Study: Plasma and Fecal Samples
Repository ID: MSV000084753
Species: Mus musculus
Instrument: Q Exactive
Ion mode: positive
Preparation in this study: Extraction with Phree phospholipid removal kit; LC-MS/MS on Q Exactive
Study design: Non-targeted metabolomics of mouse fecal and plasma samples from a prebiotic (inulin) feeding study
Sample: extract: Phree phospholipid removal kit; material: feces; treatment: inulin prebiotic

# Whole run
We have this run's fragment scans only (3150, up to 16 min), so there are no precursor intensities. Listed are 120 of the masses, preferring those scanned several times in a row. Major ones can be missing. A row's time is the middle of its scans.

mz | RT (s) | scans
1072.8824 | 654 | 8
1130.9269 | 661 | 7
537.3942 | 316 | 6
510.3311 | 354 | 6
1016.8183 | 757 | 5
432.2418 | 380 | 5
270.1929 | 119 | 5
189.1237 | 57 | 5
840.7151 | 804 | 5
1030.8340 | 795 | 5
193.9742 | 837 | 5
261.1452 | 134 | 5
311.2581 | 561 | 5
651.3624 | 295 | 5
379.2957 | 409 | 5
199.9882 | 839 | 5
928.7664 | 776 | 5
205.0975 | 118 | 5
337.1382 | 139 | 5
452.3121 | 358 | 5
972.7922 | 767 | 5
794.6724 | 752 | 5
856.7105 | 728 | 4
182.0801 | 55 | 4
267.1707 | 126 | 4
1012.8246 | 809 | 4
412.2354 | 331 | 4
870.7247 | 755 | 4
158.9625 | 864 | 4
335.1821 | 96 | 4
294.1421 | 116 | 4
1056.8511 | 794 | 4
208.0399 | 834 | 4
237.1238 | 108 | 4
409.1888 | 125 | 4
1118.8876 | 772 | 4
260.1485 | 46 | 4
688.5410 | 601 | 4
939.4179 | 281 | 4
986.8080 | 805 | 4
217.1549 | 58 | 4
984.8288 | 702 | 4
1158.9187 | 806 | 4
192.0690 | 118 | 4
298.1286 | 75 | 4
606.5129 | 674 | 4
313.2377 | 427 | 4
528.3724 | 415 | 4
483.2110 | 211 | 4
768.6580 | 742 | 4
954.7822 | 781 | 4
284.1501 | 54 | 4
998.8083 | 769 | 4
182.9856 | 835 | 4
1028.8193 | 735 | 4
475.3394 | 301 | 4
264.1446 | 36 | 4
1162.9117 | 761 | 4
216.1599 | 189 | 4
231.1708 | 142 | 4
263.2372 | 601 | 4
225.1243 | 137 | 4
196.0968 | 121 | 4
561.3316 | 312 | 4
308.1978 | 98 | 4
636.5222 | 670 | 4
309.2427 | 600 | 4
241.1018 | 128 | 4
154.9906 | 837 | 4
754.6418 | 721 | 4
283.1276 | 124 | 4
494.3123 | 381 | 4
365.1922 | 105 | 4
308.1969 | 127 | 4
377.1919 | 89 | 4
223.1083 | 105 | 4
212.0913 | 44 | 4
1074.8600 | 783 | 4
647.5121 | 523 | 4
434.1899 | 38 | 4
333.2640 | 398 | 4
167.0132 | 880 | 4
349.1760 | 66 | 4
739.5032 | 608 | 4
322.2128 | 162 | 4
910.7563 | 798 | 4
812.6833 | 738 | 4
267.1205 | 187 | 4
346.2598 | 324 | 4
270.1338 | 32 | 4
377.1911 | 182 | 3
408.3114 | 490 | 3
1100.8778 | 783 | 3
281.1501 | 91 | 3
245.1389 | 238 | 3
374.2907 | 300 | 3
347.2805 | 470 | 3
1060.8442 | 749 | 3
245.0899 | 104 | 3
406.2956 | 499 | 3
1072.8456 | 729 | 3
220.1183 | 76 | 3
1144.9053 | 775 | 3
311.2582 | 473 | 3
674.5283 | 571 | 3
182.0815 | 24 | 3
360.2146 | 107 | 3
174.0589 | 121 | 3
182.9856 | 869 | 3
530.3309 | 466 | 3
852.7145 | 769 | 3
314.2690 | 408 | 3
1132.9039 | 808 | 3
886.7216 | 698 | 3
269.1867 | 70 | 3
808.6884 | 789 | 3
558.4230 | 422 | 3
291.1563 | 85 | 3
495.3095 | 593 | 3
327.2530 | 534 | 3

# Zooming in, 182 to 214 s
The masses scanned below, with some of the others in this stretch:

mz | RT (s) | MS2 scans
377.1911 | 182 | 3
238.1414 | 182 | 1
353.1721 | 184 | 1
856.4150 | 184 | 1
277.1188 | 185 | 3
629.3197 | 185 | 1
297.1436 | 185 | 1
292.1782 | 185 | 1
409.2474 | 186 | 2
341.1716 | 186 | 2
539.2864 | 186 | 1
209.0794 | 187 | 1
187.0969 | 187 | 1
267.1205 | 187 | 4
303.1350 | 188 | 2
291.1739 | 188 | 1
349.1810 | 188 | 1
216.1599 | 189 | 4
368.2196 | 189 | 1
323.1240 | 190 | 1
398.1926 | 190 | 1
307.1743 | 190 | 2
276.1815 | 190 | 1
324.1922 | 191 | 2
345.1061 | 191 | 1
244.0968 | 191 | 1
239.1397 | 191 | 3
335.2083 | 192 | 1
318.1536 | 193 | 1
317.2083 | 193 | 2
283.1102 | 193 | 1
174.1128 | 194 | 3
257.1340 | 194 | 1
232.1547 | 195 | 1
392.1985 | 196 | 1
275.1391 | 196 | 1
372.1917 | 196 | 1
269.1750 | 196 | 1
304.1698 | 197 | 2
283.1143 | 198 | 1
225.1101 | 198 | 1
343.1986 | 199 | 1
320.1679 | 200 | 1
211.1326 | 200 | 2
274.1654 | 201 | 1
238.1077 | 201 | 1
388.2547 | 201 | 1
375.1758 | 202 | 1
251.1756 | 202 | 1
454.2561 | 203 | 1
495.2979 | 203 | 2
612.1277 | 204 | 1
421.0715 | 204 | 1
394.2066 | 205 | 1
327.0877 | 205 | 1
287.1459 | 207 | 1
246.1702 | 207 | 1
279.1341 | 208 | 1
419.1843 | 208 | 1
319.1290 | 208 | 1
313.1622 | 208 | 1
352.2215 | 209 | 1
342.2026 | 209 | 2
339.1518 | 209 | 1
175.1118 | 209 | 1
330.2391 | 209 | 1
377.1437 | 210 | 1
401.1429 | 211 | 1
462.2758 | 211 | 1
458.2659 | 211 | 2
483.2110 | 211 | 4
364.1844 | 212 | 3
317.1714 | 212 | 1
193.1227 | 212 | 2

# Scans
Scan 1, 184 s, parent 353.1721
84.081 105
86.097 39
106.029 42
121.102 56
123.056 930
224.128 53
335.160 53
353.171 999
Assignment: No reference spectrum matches. Formula candidates: C17H25N2O6+ 0.58. Top candidate: [M+H]+ of C17H24N2O6. Under C17H25N2O6+: fragment formulas: 335.160 C17H23N2O5+, 224.128 C12H18NO3+, 123.056 C6H7N2O+, 121.102 C9H13+, 106.029 C6H4NO+, 86.097 C5H12N+, 84.081 C5H10N+.

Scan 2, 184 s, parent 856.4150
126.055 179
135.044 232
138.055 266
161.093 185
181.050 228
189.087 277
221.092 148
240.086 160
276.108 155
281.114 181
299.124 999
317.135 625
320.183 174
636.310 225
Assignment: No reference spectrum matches. No confident formula. Low-mass fragments fit 161.093 C6H13N2O3+, 126.055 C6H8NO2+.

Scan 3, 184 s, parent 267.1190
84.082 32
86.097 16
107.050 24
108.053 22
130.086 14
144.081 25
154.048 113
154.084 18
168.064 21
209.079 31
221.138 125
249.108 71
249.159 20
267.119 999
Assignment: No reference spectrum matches. No confident formula. Losses from the precursor: H2O to 249.108.

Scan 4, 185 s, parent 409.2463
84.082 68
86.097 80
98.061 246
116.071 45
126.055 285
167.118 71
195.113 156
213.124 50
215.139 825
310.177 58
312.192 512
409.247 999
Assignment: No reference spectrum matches. Formula candidates: C20H33N4O5+ 0.11. Low-mass fragments fit 126.055 C6H8NO2+, 116.071 C5H10NO2+, 98.061 C5H8NO+, 86.097 C5H12N+, 84.082 C5H10N+.

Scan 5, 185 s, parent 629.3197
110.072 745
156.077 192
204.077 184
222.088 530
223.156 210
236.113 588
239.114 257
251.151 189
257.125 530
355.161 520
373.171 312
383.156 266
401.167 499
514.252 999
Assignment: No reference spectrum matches. No confident formula. Low-mass fragments fit 156.077 C6H10N3O2+.

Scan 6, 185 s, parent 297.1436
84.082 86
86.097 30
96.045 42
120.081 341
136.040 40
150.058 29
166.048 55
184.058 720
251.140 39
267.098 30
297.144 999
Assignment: Ion formula probably C14H21N2O5+. The call may need more than this one scan.

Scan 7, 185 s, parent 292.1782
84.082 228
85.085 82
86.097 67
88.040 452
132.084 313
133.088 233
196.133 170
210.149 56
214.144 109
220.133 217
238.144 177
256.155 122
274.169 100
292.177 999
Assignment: Ion formula probably C13H26NO6+. (p = 0.61).
Peaks: 84.082 C5H10N+; 86.097 C5H12N+; 88.040 C3H6NO2+; 133.088 C9H11N+•; 196.133 C11H18NO2+; 210.149 C12H20NO2+; 214.144 C11H20NO3+ (C2H6O3 lost); 220.133 C13H18NO2+; 238.144 C13H20NO3+ (3 H2O lost); 256.155 C13H22NO4+ (2 H2O lost); 292.177 precursor

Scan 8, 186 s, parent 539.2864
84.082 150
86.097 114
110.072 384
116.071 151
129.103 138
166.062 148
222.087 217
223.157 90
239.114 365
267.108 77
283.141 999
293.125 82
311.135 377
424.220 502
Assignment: Ion formula probably C24H39N6O8+. (p = 0.59).
Peaks: 84.082 C5H10N+; 86.097 C5H12N+; 110.072 C5H8N3+; 116.071 C5H10NO2+; 129.103 C6H13N2O+; 166.062 C7H8N3O2+; 222.087 C10H12N3O3+; 223.157 C11H19N4O+; 267.108 C10H19O8+; 311.135 C13H19N4O5+; 424.220 C19H30N5O6+ (C5H9NO2 lost)

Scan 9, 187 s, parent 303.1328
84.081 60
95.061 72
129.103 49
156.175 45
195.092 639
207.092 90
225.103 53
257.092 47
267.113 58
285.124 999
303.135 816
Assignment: Likely formula C16H18N2O4 ([M+H]+, ion C16H19N2O4+). This scan alone may not settle the call. (p = 0.75).
Structure candidates for C16H18N2O4 [M+H]+, most likely first: Aspergillspin B, OCC(O)C(O)CC(O)c1nccc2c1[nH]c1ccccc12: 0.38; not listed: 0.62
Peaks: 84.081 C5H10N+; 95.061 C5H7N2+; 129.103 C6H13N2O+ (C10H6O3 lost); 195.092 C13H11N2+ (C3H8O4 lost); 207.092 C14H11N2+; 225.103 C14H13N2O+ (C2H6O3 lost); 257.092 C14H13N2O3+ (C2H6O lost); 267.113 C16H15N2O2+ (2 H2O lost); 285.124 C16H17N2O3+ (H2O lost); 303.135 precursor

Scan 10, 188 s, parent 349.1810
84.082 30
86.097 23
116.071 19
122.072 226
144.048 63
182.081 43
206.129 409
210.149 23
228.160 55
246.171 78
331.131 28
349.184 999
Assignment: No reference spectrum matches. No confident formula. Low-mass fragments fit 86.097 C5H12N+, 84.082 C5H10N+.

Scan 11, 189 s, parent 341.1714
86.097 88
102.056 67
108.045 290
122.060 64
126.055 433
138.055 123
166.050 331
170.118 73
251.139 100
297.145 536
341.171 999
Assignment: Likely metal adduct ion. (p = 0.56)

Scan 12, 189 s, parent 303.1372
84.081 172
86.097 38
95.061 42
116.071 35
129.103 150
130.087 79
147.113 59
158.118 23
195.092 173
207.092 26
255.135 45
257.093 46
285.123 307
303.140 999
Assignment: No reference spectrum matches. No confident formula. Losses from the precursor: CH4S to 255.135. Low-mass fragments fit 158.118 C8H16NO2+, 147.113 C6H15N2O2+, 130.087 C6H12NO2+, 129.103 C6H13N2O+, 116.071 C5H10NO2+, 95.061 C5H7N2+, 86.097 C5H12N+, 84.081 C5H10N+. Commonly read as 84.081 (lysine or pipecolate immonium), though other structures fit.

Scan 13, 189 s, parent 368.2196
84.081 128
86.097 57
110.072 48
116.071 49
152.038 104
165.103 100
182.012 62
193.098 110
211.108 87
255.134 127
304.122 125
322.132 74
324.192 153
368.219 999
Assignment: Ion formula probably C18H30N3O5+. (p = 0.72).
Peaks: 84.081 C5H10N+; 86.097 C5H12N+; 110.072 C5H8N3+; 116.071 C5H10NO2+; 165.103 C9H13N2O+; 193.098 C10H13N2O2+ (C8H17NO3 lost); 211.108 C10H15N2O3+ (C8H15NO2 lost); 255.134 C12H19N2O4+ (C6H11NO lost); 324.192 C16H26N3O4+ (C2H4O lost); 368.219 precursor

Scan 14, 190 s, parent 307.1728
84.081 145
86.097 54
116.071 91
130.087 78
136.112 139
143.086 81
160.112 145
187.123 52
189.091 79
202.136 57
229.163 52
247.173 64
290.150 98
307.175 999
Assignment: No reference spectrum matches. Formula candidates: C13H24N4NaO3+ 0.14. Low-mass fragments fit 143.086 C11H11+, 136.112 C9H14N+, 130.087 C6H12NO2+, 116.071 C5H10NO2+, 86.097 C5H12N+, 84.081 C5H10N+. Commonly read as 86.097 (leucine or isoleucine immonium), 84.081 (lysine or pipecolate immonium), though other structures fit.

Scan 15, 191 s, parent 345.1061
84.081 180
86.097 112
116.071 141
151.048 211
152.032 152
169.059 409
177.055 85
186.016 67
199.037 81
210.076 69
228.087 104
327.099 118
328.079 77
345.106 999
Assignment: Likely formula C15H18N2O6 ([M+Na]+, ion C15H18N2NaO6+). (p = 0.98). Likely class: Carboxylic acids and derivatives.
Structure candidates for C15H18N2O6 [M+Na]+, most likely first: COc1cc(C=CC(=O)NC(CCC(N)=O)C(=O)O)ccc1O (in silico): 0.15; not listed: 0.85
Peaks: 84.081 C5H10N+; 86.097 C5H12N+; 116.071 C5H10NO2+; 151.048 C5H8N2NaO2+ (C10H10O4 lost); 152.032 C5H7NNaO3+ (C10H11NO3 lost); 169.059 C5H10N2NaO3+ (C10H8O3 lost); 177.055 C10H9O3+ (C5H9N2NaO3 lost); 186.016 C8H5NNaO3+ (C7H13NO3 lost); 199.037 C10H8NaO3+ (C5H10N2O3 lost); 210.076 C10H12NO4+ (C5H6NNaO2 lost); 228.087 C10H14NO5+ (C5H4NNaO lost); 328.079 C15H15NNaO6+ (NH3 lost); 345.106 precursor

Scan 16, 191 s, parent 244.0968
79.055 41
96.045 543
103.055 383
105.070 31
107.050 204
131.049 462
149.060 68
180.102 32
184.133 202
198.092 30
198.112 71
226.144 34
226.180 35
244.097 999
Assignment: Composition C14H14NO3+; not identified further. (p = 0.94).
Peaks: 79.055 C6H7+ (C8H7NO3 lost); 96.045 C5H6NO+ (C9H8O2 lost); 103.055 C8H7+ (C6H7NO3 lost); 105.070 C8H9+ (C6H5NO3 lost); 107.050 C7H7O+ (C7H7NO2 lost); 131.049 C9H7O+ (C5H7NO2 lost); 149.060 C9H9O2+ (C5H5NO lost); 198.092 C13H12NO+ (CH2O2 lost); 244.097 precursor

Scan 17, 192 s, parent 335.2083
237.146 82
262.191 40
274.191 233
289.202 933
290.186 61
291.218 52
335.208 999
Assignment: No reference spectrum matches. Formula candidates: C17H27N4O3+ 0.86; C16H31O7+ 0.14. Top candidate: [M+H]+ of C17H26N4O3. Under C17H27N4O3+: assigned ions: 291.218 C16H27N4O+, 290.186 C16H24N3O2+, 289.202 C16H25N4O+, 274.191 C16H24N3O+, 262.191 C15H24N3O+. Losses from the precursor: CH2O2 to 289.202.

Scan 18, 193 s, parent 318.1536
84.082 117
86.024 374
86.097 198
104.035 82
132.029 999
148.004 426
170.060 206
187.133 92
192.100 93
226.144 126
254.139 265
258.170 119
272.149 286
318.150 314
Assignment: Likely formula C14H23NO7 ([M+H]+, ion C14H24NO7+). This scan alone may not settle the call. (p = 0.78).
Peaks: 84.082 C5H10N+; 86.024 C3H4NO2+; 86.097 C5H12N+; 104.035 C3H6NO3+; 132.029 C4H6NO4+ (C10H18O3 lost); 170.060 C11H8NO+; 187.133 C10H19O3+ (C4H5NO4 lost); 226.144 C12H20NO3+ (C2H4O4 lost); 254.139 C13H20NO4+ (CH2O2 + H2O lost); 272.149 C13H22NO5+ (CH2O2 lost)

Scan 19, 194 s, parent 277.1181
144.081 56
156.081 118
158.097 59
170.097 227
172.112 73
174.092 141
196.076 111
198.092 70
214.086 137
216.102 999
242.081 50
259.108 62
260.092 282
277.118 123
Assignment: Composition C14H17N2O4+; not identified further. (p = 1.00).
Structure candidates for C14H16N2O4 [M+H]+, most likely first: O=C(O)CC(NCCc1c[nH]c2ccccc12)C(=O)O: 0.10; not listed: 0.90
Peaks: 144.081 C10H10N+ (C4H7NO4 lost); 156.081 C11H10N+ (C3H7NO4 lost); 158.097 C11H12N+ (C3H5NO4 lost); 170.097 C12H12N+ (C2H5NO4 lost); 172.112 C12H14N+ (C2H3NO4 lost); 174.092 C11H12NO+ (C3H5NO3 lost); 196.076 C13H10NO+; 198.092 C13H12NO+ (CH5NO3 lost); 214.086 C13H12NO2+ (CH5NO2 lost); 216.102 C13H14NO2+ (CH3NO2 lost); 242.081 C14H12NO3+ (H2O + NH3 lost); 259.108 C14H15N2O3+ (H2O lost); 260.092 C14H14NO4+ (NH3 lost); 277.118 precursor

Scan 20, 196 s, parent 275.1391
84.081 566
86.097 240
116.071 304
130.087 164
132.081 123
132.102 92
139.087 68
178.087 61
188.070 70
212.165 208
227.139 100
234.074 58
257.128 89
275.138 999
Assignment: Ion C15H19N2O3+; neutral C15H18N2O3, RDBE 8; structure open.
Peaks: 84.081 C5H10N+ (C10H9NO3 lost); 86.097 C5H12N+ (C10H7NO3 lost); 116.071 C5H10NO2+ (C10H9NO lost); 130.087 C6H12NO2+ (C9H7NO lost); 132.081 C9H10N+ (C6H9NO3 lost); 132.102 C6H14NO2+ (C9H5NO lost); 139.087 C7H11N2O+ (C8H8O2 lost); 178.087 C10H12NO2+ (C5H7NO lost); 188.070 C11H10NO2+ (C4H9NO lost); 257.128 C15H17N2O2+ (H2O lost); 275.138 precursor

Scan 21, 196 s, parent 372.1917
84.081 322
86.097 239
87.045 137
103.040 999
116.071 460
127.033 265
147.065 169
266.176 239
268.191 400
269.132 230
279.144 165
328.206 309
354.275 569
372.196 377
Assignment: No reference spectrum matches. No confident formula. Low-mass fragments fit 116.071 C5H10NO2+, 103.040 C4H7O3+, 87.045 C4H7O2+, 86.097 C5H12N+, 84.081 C5H10N+. Commonly read as 86.097 (leucine or isoleucine immonium), 84.081 (lysine or pipecolate immonium), though other structures fit.

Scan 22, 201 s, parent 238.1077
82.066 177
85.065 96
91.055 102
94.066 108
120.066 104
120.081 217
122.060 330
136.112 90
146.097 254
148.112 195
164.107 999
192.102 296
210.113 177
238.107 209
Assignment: Likely formula C12H15NO4 ([M+H]+, ion C12H16NO4+). (p = 0.76).
Peaks: 82.066 C5H8N+ (C7H8O4 lost); 85.065 C5H9O+ (C7H7NO3 lost); 91.055 C7H7+ (C5H9NO4 lost); 94.066 C6H8N+ (C6H8O4 lost); 120.066 C4H10NO3+ (C8H6O lost); 120.081 C8H10N+ (C4H6O4 lost); 122.060 C7H8NO+ (C5H8O3 lost); 136.112 C9H14N+ (C3H2O4 lost); 146.097 C10H12N+ (C2H4O4 lost); 148.112 C10H14N+ (C2H2O4 lost); 164.107 C10H14NO+ (C2H2O3 lost); 192.102 C11H14NO2+ (CH2O2 lost); 210.113 C11H16NO3+ (CO lost); 238.107 precursor

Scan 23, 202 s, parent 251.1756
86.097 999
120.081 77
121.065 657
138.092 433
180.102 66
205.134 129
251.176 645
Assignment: Likely formula C14H22N2O2 ([M+H]+, ion C14H23N2O2+). (p = 0.97).
Peaks: 86.097 C5H12N+ (C9H11NO2 lost); 120.081 C8H10N+ (C6H13NO2 lost); 121.065 C8H9O+ (C6H14N2O lost); 138.092 C8H12NO+ (C6H11NO lost); 180.102 C10H14NO2+ (C4H9N lost); 205.134 C12H17N2O+ (C2H6O lost); 251.176 precursor

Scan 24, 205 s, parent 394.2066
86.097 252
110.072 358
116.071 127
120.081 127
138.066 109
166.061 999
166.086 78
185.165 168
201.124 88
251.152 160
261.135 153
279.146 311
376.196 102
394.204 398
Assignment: Likely formula C18H27N5O5 ([M+H]+, ion C18H28N5O5+). (p = 0.97).
Structure candidates for C18H27N5O5 [M+H]+, most likely first: CC(C)CC(NC(=O)C(Cc1cnc[nH]1)NC=O)C(=O)N1CCCC1C(=O)O (in silico): 0.07; CCC(C)C(NC=O)C(=O)NC(Cc1cnc[nH]1)C(=O)N1CCCC1C(=O)O (in silico): 0.03; not listed: 0.90
Peaks: 86.097 C5H12N+; 110.072 C5H8N3+; 116.071 C5H10NO2+; 120.081 C8H10N+; 138.066 C6H8N3O+; 166.061 C7H8N3O2+; 166.086 C9H12NO2+; 185.165 C10H21N2O+; 201.124 C9H17N2O3+ (C9H11N3O2 lost); 251.152 C12H19N4O2+ (C6H9NO3 lost); 261.135 C13H17N4O2+ (C5H11NO3 lost); 279.146 C13H19N4O3+ (C5H9NO2 lost)

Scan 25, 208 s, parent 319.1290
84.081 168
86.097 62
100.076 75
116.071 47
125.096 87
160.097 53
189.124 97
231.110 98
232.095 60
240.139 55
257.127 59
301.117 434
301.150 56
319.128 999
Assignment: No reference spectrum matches. No confident formula. Low-mass fragments fit 160.097 C7H14NO3+, 125.096 C8H13O+, 116.071 C5H10NO2+, 100.076 C5H10NO+, 86.097 C5H12N+, 84.081 C5H10N+. Commonly read as 84.081 (lysine or pipecolate immonium), though other structures fit.

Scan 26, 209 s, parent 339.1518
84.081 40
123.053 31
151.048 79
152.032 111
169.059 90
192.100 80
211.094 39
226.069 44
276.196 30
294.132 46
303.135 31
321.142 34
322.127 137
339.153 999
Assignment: Likely formula C14H24N2O6 ([M+Na]+, ion C14H24N2NaO6+). (p = 0.96).
Structure candidates for C14H24N2O6 [M+Na]+, most likely first: NC(=O)CCC(NC(=O)CCCCCCCC(=O)O)C(=O)O (in silico): 0.15; not listed: 0.85
Peaks: 84.081 C5H10N+; 123.053 C4H8N2NaO+; 151.048 C5H8N2NaO2+ (C9H16O4 lost); 152.032 C5H7NNaO3+ (C9H17NO3 lost); 169.059 C5H10N2NaO3+ (C9H14O3 lost); 192.100 C9H15NNaO2+ (C5H9NO4 lost); 211.094 C9H16NaO4+ (C5H8N2O2 lost); 226.069 C8H13NNaO5+ (C6H11NO lost); 294.132 C13H21NNaO5+ (CH3NO lost); 321.142 C14H22N2NaO5+ (H2O lost); 322.127 C14H21NNaO6+ (NH3 lost); 339.153 precursor

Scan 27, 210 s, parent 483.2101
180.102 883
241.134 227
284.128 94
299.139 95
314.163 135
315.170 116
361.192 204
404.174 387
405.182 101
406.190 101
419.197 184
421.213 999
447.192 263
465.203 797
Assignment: Likely formula C26H30N2O7 ([M+H]+, ion C26H31N2O7+). (p = 0.91).
Peaks: 180.102 C10H14NO2+; 241.134 C15H17N2O+; 284.128 C17H18NO3+ (C9H13NO4 lost); 299.139 C17H19N2O3+ (C9H12O4 lost); 314.163 C18H22N2O3+•; 315.170 C18H23N2O3+ (C8H8O4 lost); 361.192 C23H25N2O2+ (C3H6O5 lost); 404.174 C24H24N2O4+•; 405.182 C24H25N2O4+ (C2H6O3 lost); 406.190 C24H26N2O4+•; 419.197 C25H27N2O4+ (CH2O2 + H2O lost); 421.213 C25H29N2O4+ (CH2O3 lost); 447.192 C26H27N2O5+ (2 H2O lost); 465.203 C26H29N2O6+ (H2O lost)

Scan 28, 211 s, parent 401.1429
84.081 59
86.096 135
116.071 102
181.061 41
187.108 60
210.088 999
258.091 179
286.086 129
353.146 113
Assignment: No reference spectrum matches. No confident formula. Low-mass fragments fit 116.071 C5H10NO2+, 86.096 C5H12N+, 84.081 C5H10N+.

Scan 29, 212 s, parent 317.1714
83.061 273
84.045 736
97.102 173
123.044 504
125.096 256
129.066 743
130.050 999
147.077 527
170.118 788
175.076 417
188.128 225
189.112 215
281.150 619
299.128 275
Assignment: Likely formula C14H24N2O6 ([M+H]+, ion C14H25N2O6+). (p = 0.96).
Structure candidates for C14H24N2O6 [M+H]+, most likely first: NC(=O)CCC(NC(=O)CCCCCCCC(=O)O)C(=O)O (in silico): 0.20; not listed: 0.80
Peaks: 83.061 C4H7N2+; 84.045 C4H6NO+; 97.102 C7H13+; 123.044 C7H7O2+ (C7H18N2O4 lost); 125.096 C8H13O+ (C6H12N2O5 lost); 129.066 C5H9N2O2+ (C9H16O4 lost); 130.050 C5H8NO3+ (C9H17NO3 lost); 147.077 C5H11N2O3+ (C9H14O3 lost); 170.118 C9H16NO2+ (C5H9NO4 lost); 175.076 C11H11O2+; 188.128 C9H18NO3+ (C5H7NO3 lost); 189.112 C9H17O4+ (C5H8N2O2 lost); 281.150 C14H21N2O4+ (2 H2O lost)

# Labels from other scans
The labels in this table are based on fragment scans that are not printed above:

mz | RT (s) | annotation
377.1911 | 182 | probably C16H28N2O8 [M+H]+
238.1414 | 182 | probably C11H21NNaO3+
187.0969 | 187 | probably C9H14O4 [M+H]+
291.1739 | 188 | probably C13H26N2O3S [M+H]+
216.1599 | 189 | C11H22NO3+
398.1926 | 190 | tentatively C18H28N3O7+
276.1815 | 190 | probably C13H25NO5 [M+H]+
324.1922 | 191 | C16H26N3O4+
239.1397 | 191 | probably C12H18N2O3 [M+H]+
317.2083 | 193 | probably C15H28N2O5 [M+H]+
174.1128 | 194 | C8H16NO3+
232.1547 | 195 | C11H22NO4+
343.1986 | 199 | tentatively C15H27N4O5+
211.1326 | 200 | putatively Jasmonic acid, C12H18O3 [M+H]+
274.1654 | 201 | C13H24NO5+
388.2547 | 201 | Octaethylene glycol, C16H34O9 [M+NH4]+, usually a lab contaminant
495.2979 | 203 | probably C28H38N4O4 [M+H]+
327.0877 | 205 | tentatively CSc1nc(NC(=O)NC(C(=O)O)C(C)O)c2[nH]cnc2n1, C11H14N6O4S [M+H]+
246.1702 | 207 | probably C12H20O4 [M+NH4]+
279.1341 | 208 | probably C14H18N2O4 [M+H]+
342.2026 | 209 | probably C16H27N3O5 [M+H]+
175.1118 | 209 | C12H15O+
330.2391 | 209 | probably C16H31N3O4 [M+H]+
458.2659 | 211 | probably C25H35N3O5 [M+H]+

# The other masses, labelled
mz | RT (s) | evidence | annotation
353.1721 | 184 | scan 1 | unassigned
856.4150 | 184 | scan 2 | unassigned
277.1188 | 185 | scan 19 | C14H17N2O4+
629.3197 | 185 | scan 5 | unassigned
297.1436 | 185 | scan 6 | tentatively C14H21N2O5+
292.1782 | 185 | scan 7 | tentatively C13H26NO6+
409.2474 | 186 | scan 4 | unassigned
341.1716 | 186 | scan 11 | probably a metal adduct ion
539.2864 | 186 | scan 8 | tentatively C24H39N6O8+
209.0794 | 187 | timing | probably [M+Na]+ of the molecule that gives 187.0969 (C9H14O4)
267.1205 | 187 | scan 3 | unassigned
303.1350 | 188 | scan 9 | probably C16H18N2O4 [M+H]+
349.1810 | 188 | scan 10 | unassigned
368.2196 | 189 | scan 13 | tentatively C18H30N3O5+
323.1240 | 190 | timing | probably [M+H]+ of the molecule that gives 345.1061 (C15H18N2O6)
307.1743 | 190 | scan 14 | unassigned
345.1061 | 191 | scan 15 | probably C15H18N2O6 [M+Na]+
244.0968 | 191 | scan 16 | C14H14NO3+
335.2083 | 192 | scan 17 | unassigned
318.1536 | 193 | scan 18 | probably C14H23NO7 [M+H]+
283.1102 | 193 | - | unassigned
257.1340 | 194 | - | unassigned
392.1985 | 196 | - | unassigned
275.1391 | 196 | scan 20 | C15H19N2O3+
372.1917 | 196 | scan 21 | unassigned
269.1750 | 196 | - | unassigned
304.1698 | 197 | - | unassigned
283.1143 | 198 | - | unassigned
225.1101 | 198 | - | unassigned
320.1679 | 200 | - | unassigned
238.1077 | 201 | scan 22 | probably C12H15NO4 [M+H]+
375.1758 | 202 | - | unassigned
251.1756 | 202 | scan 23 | probably C14H22N2O2 [M+H]+
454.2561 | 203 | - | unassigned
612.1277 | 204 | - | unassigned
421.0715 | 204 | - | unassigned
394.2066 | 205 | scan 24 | probably C18H27N5O5 [M+H]+
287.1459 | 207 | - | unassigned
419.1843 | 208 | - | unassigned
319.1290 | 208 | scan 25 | unassigned
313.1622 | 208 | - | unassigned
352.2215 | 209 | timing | probably [M+Na]+ of the molecule that gives 330.2391 (C16H31N3O4)
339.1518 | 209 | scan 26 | probably C14H24N2O6 [M+Na]+
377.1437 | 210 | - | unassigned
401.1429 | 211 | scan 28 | unassigned
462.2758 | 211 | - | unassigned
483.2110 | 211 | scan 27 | probably C26H30N2O7 [M+H]+
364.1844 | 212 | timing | probably [M+Na]+ of the molecule that gives 342.2026 (C16H27N3O5)
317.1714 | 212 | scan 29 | probably C14H24N2O6 [M+H]+
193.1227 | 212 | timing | probably [M+H-2H2O]+ of the molecule that gives 246.1702 (C12H20O4)

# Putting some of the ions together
- At 187 s, 2 masses probably come from one molecule, C9H14O4: 187.0969 [M+H]+ and 209.0794 [M+Na]+.
- At 191 s, 2 masses probably come from one molecule, C15H18N2O6: 345.1061 [M+Na]+ and 323.1240 [M+H]+.
- At 207 s, 2 masses probably come from one molecule, C12H20O4: 246.1702 [M+NH4]+ and 193.1227 [M+H-2H2O]+.
- At 209 s, 2 masses probably come from one molecule, C16H27N3O5: 342.2026 [M+H]+ and 364.1844 [M+Na]+.
- At 209 s, 2 masses probably come from one molecule, C16H31N3O4: 330.2391 [M+H]+ and 352.2215 [M+Na]+.